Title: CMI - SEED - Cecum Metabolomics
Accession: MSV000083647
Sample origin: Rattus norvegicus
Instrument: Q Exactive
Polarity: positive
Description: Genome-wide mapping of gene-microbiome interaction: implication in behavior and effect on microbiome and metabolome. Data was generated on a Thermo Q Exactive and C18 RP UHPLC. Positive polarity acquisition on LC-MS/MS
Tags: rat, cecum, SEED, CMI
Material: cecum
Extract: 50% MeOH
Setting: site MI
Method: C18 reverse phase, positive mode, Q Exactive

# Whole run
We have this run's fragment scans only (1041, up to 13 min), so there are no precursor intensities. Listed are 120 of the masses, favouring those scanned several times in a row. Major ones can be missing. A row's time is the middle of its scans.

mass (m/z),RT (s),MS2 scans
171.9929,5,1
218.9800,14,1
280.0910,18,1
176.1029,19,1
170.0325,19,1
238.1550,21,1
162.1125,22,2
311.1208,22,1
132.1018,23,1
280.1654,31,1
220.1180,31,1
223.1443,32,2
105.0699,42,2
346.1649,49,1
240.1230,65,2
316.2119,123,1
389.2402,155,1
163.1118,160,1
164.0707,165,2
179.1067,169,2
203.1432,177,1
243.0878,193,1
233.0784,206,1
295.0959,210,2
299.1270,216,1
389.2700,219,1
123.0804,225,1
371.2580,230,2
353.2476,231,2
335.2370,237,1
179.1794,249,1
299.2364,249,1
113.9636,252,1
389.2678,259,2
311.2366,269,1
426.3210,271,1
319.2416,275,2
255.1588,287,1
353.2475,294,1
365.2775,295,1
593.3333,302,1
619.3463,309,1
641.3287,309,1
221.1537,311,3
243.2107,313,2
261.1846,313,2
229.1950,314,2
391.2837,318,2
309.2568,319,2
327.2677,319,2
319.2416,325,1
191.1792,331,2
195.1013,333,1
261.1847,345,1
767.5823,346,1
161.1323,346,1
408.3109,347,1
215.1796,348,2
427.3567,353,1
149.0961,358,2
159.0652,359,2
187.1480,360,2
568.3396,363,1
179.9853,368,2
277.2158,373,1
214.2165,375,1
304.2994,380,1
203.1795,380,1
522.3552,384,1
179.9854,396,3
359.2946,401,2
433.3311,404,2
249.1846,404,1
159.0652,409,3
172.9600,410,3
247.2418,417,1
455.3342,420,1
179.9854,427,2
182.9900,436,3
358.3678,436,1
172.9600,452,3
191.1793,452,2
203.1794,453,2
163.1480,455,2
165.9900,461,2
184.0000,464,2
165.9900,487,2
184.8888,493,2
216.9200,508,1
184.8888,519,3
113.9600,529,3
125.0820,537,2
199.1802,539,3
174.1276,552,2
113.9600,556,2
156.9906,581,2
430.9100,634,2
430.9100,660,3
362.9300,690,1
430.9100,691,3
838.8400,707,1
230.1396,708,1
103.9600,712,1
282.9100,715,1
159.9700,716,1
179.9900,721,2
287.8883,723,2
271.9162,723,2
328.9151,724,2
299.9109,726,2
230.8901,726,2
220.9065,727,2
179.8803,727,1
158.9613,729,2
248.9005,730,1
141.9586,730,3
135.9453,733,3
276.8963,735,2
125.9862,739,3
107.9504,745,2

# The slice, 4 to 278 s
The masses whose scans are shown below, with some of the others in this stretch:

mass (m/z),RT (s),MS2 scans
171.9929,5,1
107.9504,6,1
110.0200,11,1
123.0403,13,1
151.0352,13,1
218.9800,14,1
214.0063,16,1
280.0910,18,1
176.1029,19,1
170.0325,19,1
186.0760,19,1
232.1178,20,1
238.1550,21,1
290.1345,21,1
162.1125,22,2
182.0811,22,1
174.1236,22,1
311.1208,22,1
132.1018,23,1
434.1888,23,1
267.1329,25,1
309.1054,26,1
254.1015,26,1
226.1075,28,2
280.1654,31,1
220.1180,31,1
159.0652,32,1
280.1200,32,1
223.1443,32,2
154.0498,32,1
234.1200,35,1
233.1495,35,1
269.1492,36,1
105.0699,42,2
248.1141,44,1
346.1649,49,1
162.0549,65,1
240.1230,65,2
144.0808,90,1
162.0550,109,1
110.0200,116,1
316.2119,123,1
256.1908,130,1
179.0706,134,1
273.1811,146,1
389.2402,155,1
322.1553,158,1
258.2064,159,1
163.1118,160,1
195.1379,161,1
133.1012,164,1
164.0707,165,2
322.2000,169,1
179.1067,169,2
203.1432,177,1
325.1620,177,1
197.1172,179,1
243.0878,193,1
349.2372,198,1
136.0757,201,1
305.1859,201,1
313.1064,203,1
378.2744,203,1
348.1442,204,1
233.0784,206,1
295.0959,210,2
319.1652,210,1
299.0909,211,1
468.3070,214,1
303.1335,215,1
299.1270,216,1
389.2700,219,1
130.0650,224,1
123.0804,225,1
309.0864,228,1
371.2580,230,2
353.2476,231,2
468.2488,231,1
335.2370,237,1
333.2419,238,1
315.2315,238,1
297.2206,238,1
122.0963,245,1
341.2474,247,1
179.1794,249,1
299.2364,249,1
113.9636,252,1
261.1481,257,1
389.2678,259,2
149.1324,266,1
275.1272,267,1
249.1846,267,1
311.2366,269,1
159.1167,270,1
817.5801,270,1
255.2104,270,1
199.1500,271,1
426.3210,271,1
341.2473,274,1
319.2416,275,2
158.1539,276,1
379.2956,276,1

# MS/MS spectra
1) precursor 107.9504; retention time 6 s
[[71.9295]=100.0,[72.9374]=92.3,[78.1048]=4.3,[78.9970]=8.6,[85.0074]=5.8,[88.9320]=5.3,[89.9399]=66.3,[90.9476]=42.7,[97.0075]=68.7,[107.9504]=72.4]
Reads as inorganic or metal-containing ion. Confidence 0.80.

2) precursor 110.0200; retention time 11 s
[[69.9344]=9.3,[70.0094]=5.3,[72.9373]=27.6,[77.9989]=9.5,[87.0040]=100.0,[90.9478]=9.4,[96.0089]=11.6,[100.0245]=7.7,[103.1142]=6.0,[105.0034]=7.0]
Reads as inorganic or metal-containing ion. Confidence 0.92.

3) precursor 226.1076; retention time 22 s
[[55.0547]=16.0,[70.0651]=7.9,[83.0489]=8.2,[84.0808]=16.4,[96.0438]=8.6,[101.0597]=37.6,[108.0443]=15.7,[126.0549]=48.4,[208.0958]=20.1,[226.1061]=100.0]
Peaks explained: 126.0549 C6H8NO2+, 101.0597 C5H9O2+, 84.0808 C5H10N+. C11H16NO4+; most likely C11H15NO4 as [M+H]+. No structure assigned. Confidence 0.82.

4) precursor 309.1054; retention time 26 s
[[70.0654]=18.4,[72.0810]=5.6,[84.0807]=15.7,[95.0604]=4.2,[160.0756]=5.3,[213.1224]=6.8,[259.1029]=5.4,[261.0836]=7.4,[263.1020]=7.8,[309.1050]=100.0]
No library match. Formula: undetermined. Small ions: 95.0604 C5H7N2+, 84.0807 C5H10N+, 72.0810 C4H10N+, 70.0654 C4H8N+. Possible markers: 84.0807 (lysine or pipecolate immonium), 70.0654 (proline immonium).

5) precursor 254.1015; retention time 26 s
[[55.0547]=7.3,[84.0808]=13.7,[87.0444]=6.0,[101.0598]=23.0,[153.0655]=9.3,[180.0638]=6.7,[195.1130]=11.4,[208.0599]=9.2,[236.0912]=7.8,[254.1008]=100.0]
Tentative composition C12H16NO5+. A better scan would help confirm this. Confidence 0.75.

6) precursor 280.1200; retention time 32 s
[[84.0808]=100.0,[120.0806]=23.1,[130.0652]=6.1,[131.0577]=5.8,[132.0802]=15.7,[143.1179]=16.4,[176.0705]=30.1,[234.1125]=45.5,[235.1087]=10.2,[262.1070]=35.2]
Assigned ions: 234.1125 C13H16NO3+, 84.0808 C5H10N+. Tentative composition C14H18NO5+. Confidence 0.73.

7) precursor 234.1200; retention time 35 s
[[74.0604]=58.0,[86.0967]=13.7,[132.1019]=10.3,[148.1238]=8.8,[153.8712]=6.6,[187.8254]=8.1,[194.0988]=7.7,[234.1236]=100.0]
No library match. Formula: undetermined. Small ions: 132.1019 C6H14NO2+, 86.0967 C5H12N+, 74.0604 C3H8NO+. Possible markers: 86.0967 (leucine or isoleucine immonium).

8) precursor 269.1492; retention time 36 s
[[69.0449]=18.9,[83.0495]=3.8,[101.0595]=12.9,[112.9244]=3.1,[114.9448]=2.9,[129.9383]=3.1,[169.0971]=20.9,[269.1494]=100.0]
Tentative composition C13H21N2O4+. Another ion of the same compound would help confirm this. Confidence 0.79.

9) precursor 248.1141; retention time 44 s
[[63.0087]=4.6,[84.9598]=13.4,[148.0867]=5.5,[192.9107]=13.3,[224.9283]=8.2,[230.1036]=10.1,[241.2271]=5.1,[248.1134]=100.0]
Tentative composition C11H14N5O2+. A better scan would help confirm this.

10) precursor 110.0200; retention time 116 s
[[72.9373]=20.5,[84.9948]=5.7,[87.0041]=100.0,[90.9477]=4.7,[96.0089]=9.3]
Reads as inorganic or metal-containing ion. A better scan would help confirm this. Confidence 0.90.

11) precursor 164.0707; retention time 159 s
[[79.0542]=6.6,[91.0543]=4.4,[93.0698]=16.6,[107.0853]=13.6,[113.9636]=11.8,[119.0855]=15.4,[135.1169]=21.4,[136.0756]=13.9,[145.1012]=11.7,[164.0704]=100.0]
The ion is C9H10NO2+. Another ion of the same compound would help confirm this.

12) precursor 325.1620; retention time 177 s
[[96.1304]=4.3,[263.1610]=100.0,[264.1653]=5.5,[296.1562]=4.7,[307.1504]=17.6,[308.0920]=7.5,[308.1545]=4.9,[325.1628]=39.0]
C15H26NaO6+; most likely C15H26O6 as [M+Na]+. No structure assigned. A better scan would help confirm this. Confidence 0.77.

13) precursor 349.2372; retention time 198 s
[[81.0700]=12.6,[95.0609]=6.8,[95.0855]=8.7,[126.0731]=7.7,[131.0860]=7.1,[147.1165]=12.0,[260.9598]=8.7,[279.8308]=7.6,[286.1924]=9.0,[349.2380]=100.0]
Peaks explained: 147.1165 C11H15+, 95.0855 C7H11+, 81.0700 C6H9+. The ion is C21H33O4+. Confidence 0.93.
Chance of each structure for C21H32O4 [M+H]+: COC(=O)OC1CC(=O)CC2CCC3C4CCCC4(C)CCC3C21C: 0.06 | COC(=O)OC1CC2(C)C(CCC3C4CCCC4(C)CCC32)CC1=O: 0.05 | CC(=O)OC1CCC2C3CCC4(O)C5OC5CCC4(C)C3CCC12C: 0.04 | other: 0.85

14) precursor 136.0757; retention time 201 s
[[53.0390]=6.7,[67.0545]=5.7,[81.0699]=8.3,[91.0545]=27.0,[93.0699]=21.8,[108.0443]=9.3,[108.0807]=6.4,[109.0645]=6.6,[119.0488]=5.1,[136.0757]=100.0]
Peaks explained: 109.0645 C7H9O+, 108.0443 C6H6NO+, 93.0699 C7H9+, 91.0545 C7H7+, 81.0699 C6H9+, 53.0390 C4H5+. The ion is C8H10NO+. Confidence 1.00.

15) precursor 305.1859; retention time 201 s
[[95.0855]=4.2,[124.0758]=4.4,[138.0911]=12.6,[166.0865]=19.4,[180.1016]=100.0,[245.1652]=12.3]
Fragments: 245.1652 C15H21N2O+, 180.1016 C10H14NO2+, 166.0865 C9H12NO2+, 138.0911 C8H12NO+. The ion is C17H25N2O3+. Confidence 0.98.

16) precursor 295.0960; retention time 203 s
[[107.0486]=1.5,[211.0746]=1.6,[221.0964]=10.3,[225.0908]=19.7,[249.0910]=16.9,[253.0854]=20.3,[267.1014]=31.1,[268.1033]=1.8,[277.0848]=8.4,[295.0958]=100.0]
Fragment formulas: 267.1014 C17H15O3+, 253.0854 C16H13O3+, 249.0910 C17H13O2+, 225.0908 C15H13O2+, 221.0964 C16H13O+, 211.0746 C14H11O2+. The ion is C18H15O4+. Confidence 1.00.

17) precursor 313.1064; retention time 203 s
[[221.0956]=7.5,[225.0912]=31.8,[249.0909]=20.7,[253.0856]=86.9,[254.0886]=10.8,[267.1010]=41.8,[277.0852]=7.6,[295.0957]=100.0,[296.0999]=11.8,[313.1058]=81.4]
Fragment formulas: 295.0957 C18H15O4+, 277.0852 C18H13O3+, 267.1010 C17H15O3+, 253.0856 C16H13O3+, 249.0909 C17H13O2+, 225.0912 C15H13O2+. C18H17O5+; most likely C18H16O5 as [M+H]+. No structure assigned. Confidence 0.90.

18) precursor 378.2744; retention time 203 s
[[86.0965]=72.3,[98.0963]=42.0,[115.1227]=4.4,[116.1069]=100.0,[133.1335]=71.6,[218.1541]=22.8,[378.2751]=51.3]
Fragment formulas: 116.1069 C6H14NO+, 86.0965 C5H12N+. C21H36N3O3+; most likely C21H35N3O3 as [M+H]+. No structure assigned. Confidence 0.98.

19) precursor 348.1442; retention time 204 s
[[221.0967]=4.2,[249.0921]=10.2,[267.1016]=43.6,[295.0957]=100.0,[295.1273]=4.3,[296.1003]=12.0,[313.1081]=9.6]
C18H22NO6+; most likely C18H18O6 as [M+NH4]+. No structure assigned. Confidence 0.98.

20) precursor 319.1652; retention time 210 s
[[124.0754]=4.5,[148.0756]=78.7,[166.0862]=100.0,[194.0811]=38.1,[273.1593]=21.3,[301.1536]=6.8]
Fragment formulas: 166.0862 C9H12NO2+, 148.0756 C9H10NO+. C17H23N2O4+; most likely C17H22N2O4 as [M+H]+. No structure assigned. Confidence 0.95.

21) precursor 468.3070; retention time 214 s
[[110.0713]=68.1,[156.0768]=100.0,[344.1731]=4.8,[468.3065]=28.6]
Assigned ions: 156.0768 C6H10N3O2+, 110.0713 C5H8N3+. Tentative composition C24H42N3O6+. Confidence 0.65.

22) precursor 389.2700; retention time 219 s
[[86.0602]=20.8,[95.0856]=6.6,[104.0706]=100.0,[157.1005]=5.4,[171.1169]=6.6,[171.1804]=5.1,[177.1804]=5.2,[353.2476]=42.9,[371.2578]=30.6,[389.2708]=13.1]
The ion is C24H37O4+. A better scan would help confirm this.

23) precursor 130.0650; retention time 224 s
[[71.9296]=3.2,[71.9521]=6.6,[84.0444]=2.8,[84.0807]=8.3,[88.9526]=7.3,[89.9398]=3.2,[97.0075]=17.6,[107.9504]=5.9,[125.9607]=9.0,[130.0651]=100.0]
Tentative composition C9H8N+. This spectrum alone may not be enough to confirm it.

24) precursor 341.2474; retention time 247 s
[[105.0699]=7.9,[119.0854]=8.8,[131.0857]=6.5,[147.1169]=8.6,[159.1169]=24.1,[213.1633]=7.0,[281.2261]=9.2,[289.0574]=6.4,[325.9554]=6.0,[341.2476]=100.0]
Fragments: 281.2261 C21H29+, 213.1633 C16H21+, 159.1169 C12H15+, 147.1169 C11H15+, 119.0854 C9H11+, 105.0699 C8H9+. Tentative composition C23H33O2+. Confidence 0.87.
Chance of each structure: CC=C1CCC2C(=C1C)CC1C2CC=C2CC(OC(C)=O)CCC21C as [M+H]+: 0.28 | C=C1CC2(C)CCC3C(CC=C4CC(OC(C)=O)CCC43C)C2C1=C as [M+H]+: 0.14 | C=CC1=CCC2C3CC=C4CC(OC(C)=O)CCC4(C)C3CCC12C as [M+H]+: 0.09 | CC(=O)OC1CCC2(C)C(=CCC3C4CCC(=CCO)C4(C)CCC32)C1 as [M+H-H2O]+: 0.05 | other: 0.44

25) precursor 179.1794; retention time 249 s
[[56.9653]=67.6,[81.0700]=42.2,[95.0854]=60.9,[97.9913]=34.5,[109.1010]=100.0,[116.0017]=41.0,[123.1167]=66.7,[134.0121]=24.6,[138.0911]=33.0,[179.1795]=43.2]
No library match. Formula: undetermined. Precursor loses C4H8 to 123.1167. Small ions: 123.1167 C9H15+, 109.1010 C8H13+, 95.0854 C7H11+, 81.0700 C6H9+.

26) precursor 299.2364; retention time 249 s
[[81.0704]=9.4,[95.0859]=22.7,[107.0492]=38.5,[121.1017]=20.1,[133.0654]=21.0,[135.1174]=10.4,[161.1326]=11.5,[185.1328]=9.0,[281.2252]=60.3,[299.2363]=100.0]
Assigned product ions: 133.0654 C9H9O+, 121.1017 C9H13+, 107.0492 C7H7O+, 95.0859 C7H11+. The ion is C21H31O+. Confidence 1.00. Class: Steroids and steroid derivatives.
Chance of each structure: 5beta-pregnan-3,20-dione, CC(=O)C1CCC2C3CCC4CC(=O)CCC4(C)C3CCC12C as [M+H-H2O]+: 0.14 | C=CC1CCC2(C)C(=CCC3C4CCC(=O)C4(C)CCC32)C1 as [M+H]+: 0.06 | C=C1CC2C3CC=C4CC(C)CCC4(C)C3CCC2(C)C1=O as [M+H]+: 0.04 | CC12CCC3C(CCC4CCCCC43C)C1C=CC2=CC=O as [M+H]+: 0.04 | CC1=CC2=CCC3C(CCC4(C)C(C=O)CCC34)C2(C)CC1 as [M+H]+: 0.04 | other: 0.68

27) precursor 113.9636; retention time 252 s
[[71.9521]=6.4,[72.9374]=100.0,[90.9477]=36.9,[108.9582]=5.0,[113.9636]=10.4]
Reads as iron adduct ion (FeC2H4NO+). Confidence 0.96.

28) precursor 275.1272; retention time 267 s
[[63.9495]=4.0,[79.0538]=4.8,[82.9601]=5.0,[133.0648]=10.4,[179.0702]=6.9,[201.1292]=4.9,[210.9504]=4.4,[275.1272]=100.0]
Fragment formulas: 179.0702 C10H11O3+, 133.0648 C9H9O+, 79.0538 C6H7+. Tentative composition C16H19O4+. Confidence 0.84.

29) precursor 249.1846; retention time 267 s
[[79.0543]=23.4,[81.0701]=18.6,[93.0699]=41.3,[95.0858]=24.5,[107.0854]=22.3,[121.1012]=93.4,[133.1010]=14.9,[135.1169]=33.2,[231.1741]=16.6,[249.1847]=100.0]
The ion is C16H25O2+. Confidence 1.00.

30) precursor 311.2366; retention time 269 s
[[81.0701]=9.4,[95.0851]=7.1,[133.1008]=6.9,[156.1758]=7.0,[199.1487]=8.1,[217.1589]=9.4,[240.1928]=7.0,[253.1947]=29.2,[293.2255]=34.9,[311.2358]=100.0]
Fragments: 293.2255 C22H29+, 253.1947 C19H25+, 217.1589 C15H21O+, 81.0701 C6H9+. The ion is C22H31O+. Confidence 0.97.

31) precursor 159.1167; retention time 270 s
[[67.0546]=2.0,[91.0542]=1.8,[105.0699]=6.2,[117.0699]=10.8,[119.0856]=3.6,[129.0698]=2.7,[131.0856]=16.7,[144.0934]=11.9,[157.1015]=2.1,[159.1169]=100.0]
Assigned product ions: 131.0856 C10H11+, 117.0699 C9H9+. The ion is C12H15+. Confidence 1.00.

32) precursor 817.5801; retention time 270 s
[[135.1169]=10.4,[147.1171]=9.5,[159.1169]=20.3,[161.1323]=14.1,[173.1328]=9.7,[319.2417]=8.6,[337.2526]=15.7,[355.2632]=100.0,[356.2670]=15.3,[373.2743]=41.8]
Assigned ions: 373.2743 C24H37O3+, 355.2632 C24H35O2+. The ion is C48H81O10+. Confidence 1.00. Class: Steroids and steroid derivatives.

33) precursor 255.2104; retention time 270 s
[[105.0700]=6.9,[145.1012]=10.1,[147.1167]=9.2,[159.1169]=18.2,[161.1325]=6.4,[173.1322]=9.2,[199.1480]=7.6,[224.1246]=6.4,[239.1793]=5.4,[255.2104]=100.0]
The ion is C19H27+. Confidence 1.00. Class: Steroids and steroid derivatives.
Chance of each structure for C19H30O2 [M+H-2H2O]+: CC12C=CCC1C1C(O)CC3CC(O)CCC3(C)C1CC2: 0.10 | other: 0.90

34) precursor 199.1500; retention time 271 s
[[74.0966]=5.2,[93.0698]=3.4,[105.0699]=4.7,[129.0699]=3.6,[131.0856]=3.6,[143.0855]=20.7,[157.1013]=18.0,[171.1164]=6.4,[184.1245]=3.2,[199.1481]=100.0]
Peaks explained: 171.1164 C13H15+, 157.1013 C12H13+, 143.0855 C11H11+, 105.0699 C8H9+. The ion is C15H19+. Confidence 0.92.

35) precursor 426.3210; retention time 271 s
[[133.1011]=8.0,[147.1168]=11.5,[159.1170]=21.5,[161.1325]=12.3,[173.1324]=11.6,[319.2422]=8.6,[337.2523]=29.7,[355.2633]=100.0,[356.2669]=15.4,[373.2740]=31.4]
Fragment formulas: 373.2740 C24H37O3+, 355.2633 C24H35O2+, 337.2523 C24H33O+. [M+NH4]+ of C24H40O5. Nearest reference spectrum cholic acid, CC(CCC(=O)O)C1CCC2C3C(O)CC4CC(O)CCC4(C)C3CC(O)C12C; the fit is partial, so an isomer is as likely.

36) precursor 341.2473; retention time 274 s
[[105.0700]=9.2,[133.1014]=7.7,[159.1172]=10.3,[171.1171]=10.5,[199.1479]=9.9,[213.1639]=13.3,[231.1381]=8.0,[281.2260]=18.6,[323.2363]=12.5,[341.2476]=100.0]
The ion is C23H33O2+. Confidence 1.00.

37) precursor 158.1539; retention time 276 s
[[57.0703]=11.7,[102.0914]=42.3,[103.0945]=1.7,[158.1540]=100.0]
Assigned product ions: 102.0914 C5H12NO+, 57.0703 C4H9+. C9H20NO+; most likely C9H19NO as [M+H]+. No structure assigned. Confidence 0.98.

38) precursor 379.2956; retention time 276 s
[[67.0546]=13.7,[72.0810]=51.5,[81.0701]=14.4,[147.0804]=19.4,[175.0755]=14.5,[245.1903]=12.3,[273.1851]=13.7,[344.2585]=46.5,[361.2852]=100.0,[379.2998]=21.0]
Assigned product ions: 361.2852 C22H37N2O2+, 344.2585 C22H34NO2+, 147.0804 C10H11O+, 72.0810 C4H10N+. C22H39N2O3+; most likely C22H38N2O3 as [M+H]+. No structure assigned. Confidence 0.90.

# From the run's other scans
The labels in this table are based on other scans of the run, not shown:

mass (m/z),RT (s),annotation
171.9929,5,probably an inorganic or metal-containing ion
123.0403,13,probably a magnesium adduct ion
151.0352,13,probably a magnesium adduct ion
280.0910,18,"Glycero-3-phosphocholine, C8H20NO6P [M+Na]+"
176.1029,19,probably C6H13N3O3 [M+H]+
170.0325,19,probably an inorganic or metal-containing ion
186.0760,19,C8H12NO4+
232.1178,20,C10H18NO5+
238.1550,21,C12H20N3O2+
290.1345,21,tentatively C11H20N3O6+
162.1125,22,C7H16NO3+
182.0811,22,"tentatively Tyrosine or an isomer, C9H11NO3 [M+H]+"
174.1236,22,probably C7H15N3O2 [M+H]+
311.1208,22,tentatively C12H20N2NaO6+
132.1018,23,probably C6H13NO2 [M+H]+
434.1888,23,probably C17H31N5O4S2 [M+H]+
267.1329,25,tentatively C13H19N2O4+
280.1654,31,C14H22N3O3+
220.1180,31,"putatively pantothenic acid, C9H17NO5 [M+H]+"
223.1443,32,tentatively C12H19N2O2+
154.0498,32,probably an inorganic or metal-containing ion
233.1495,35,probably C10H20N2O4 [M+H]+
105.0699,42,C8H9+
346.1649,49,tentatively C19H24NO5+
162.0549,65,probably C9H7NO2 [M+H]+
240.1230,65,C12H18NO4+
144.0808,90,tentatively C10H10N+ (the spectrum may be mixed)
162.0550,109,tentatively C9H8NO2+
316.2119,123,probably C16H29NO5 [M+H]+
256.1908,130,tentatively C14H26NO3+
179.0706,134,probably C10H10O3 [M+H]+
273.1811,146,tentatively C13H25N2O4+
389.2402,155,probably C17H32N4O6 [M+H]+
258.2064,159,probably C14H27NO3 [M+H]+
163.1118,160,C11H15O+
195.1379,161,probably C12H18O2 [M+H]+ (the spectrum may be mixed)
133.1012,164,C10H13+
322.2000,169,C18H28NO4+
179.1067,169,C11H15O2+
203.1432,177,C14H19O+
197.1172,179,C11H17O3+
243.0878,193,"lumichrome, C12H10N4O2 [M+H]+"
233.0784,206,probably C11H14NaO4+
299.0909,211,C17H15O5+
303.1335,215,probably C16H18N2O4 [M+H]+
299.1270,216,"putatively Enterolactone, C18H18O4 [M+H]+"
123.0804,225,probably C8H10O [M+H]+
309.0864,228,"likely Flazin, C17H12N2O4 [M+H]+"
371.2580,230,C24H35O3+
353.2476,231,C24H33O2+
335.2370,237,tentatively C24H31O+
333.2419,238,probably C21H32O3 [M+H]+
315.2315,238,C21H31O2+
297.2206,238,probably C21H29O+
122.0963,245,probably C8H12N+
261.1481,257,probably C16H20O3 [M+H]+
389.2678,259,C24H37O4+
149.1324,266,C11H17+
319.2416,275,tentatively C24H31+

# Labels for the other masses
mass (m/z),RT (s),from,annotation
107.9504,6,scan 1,probably an inorganic or metal-containing ion
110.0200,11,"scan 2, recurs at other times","probably an inorganic or metal-containing ion (perhaps background, or a peak's tail)"
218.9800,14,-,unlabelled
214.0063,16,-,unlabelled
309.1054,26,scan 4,unlabelled
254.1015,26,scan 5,tentatively C12H16NO5+
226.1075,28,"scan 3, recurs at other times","probably C11H15NO4 [M+H]+ (perhaps background, or a peak's tail)"
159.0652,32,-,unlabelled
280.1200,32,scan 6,tentatively C14H18NO5+
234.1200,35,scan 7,unlabelled
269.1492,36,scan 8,tentatively C13H21N2O4+
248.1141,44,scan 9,tentatively C11H14N5O2+
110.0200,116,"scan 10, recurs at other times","probably an inorganic or metal-containing ion (perhaps background, or a peak's tail)"
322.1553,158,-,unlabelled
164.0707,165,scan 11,probably C9H10NO2+
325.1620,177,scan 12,probably C15H26O6 [M+Na]+
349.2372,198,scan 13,C21H33O4+
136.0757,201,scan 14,C8H10NO+
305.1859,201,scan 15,C17H25N2O3+
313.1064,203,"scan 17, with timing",probably [M+H-H2O]+ of the molecule that gives 348.1442 (C18H18O6)
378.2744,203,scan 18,probably C21H35N3O3 [M+H]+
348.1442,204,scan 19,probably C18H18O6 [M+NH4]+
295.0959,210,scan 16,C18H15O4+
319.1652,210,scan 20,probably C17H22N2O4 [M+H]+
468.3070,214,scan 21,tentatively C24H42N3O6+
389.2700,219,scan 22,probably C24H37O4+
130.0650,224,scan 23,tentatively C9H8N+
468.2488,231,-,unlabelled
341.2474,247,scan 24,tentatively C23H33O2+
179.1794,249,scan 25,unlabelled
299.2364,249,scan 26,C21H31O+
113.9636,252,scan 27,probably an iron adduct ion
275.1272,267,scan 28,tentatively C16H19O4+
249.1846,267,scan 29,C16H25O2+
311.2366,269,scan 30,C22H31O+
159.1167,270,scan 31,C12H15+
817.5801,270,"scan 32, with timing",probably [2M+H]+ of the molecule that gives 426.3210 (tentatively cholic acid or an isomer)
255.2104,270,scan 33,C19H27+
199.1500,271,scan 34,C15H19+
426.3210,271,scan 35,"tentatively cholic acid or an isomer, C24H40O5 [M+NH4]+"
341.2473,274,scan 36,C23H33O2+
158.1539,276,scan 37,probably C9H19NO [M+H]+
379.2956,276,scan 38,probably C22H38N2O3 [M+H]+

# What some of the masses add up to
- At 204 s, 2 masses probably come from one molecule, C18H18O6: 348.1442 [M+NH4]+ and 313.1064 [M+H-H2O]+.
- At 271 s, 2 masses probably come from one molecule, tentatively cholic acid or an isomer (C24H40O5): 426.3210 [M+NH4]+ and 817.5801 [2M+H]+.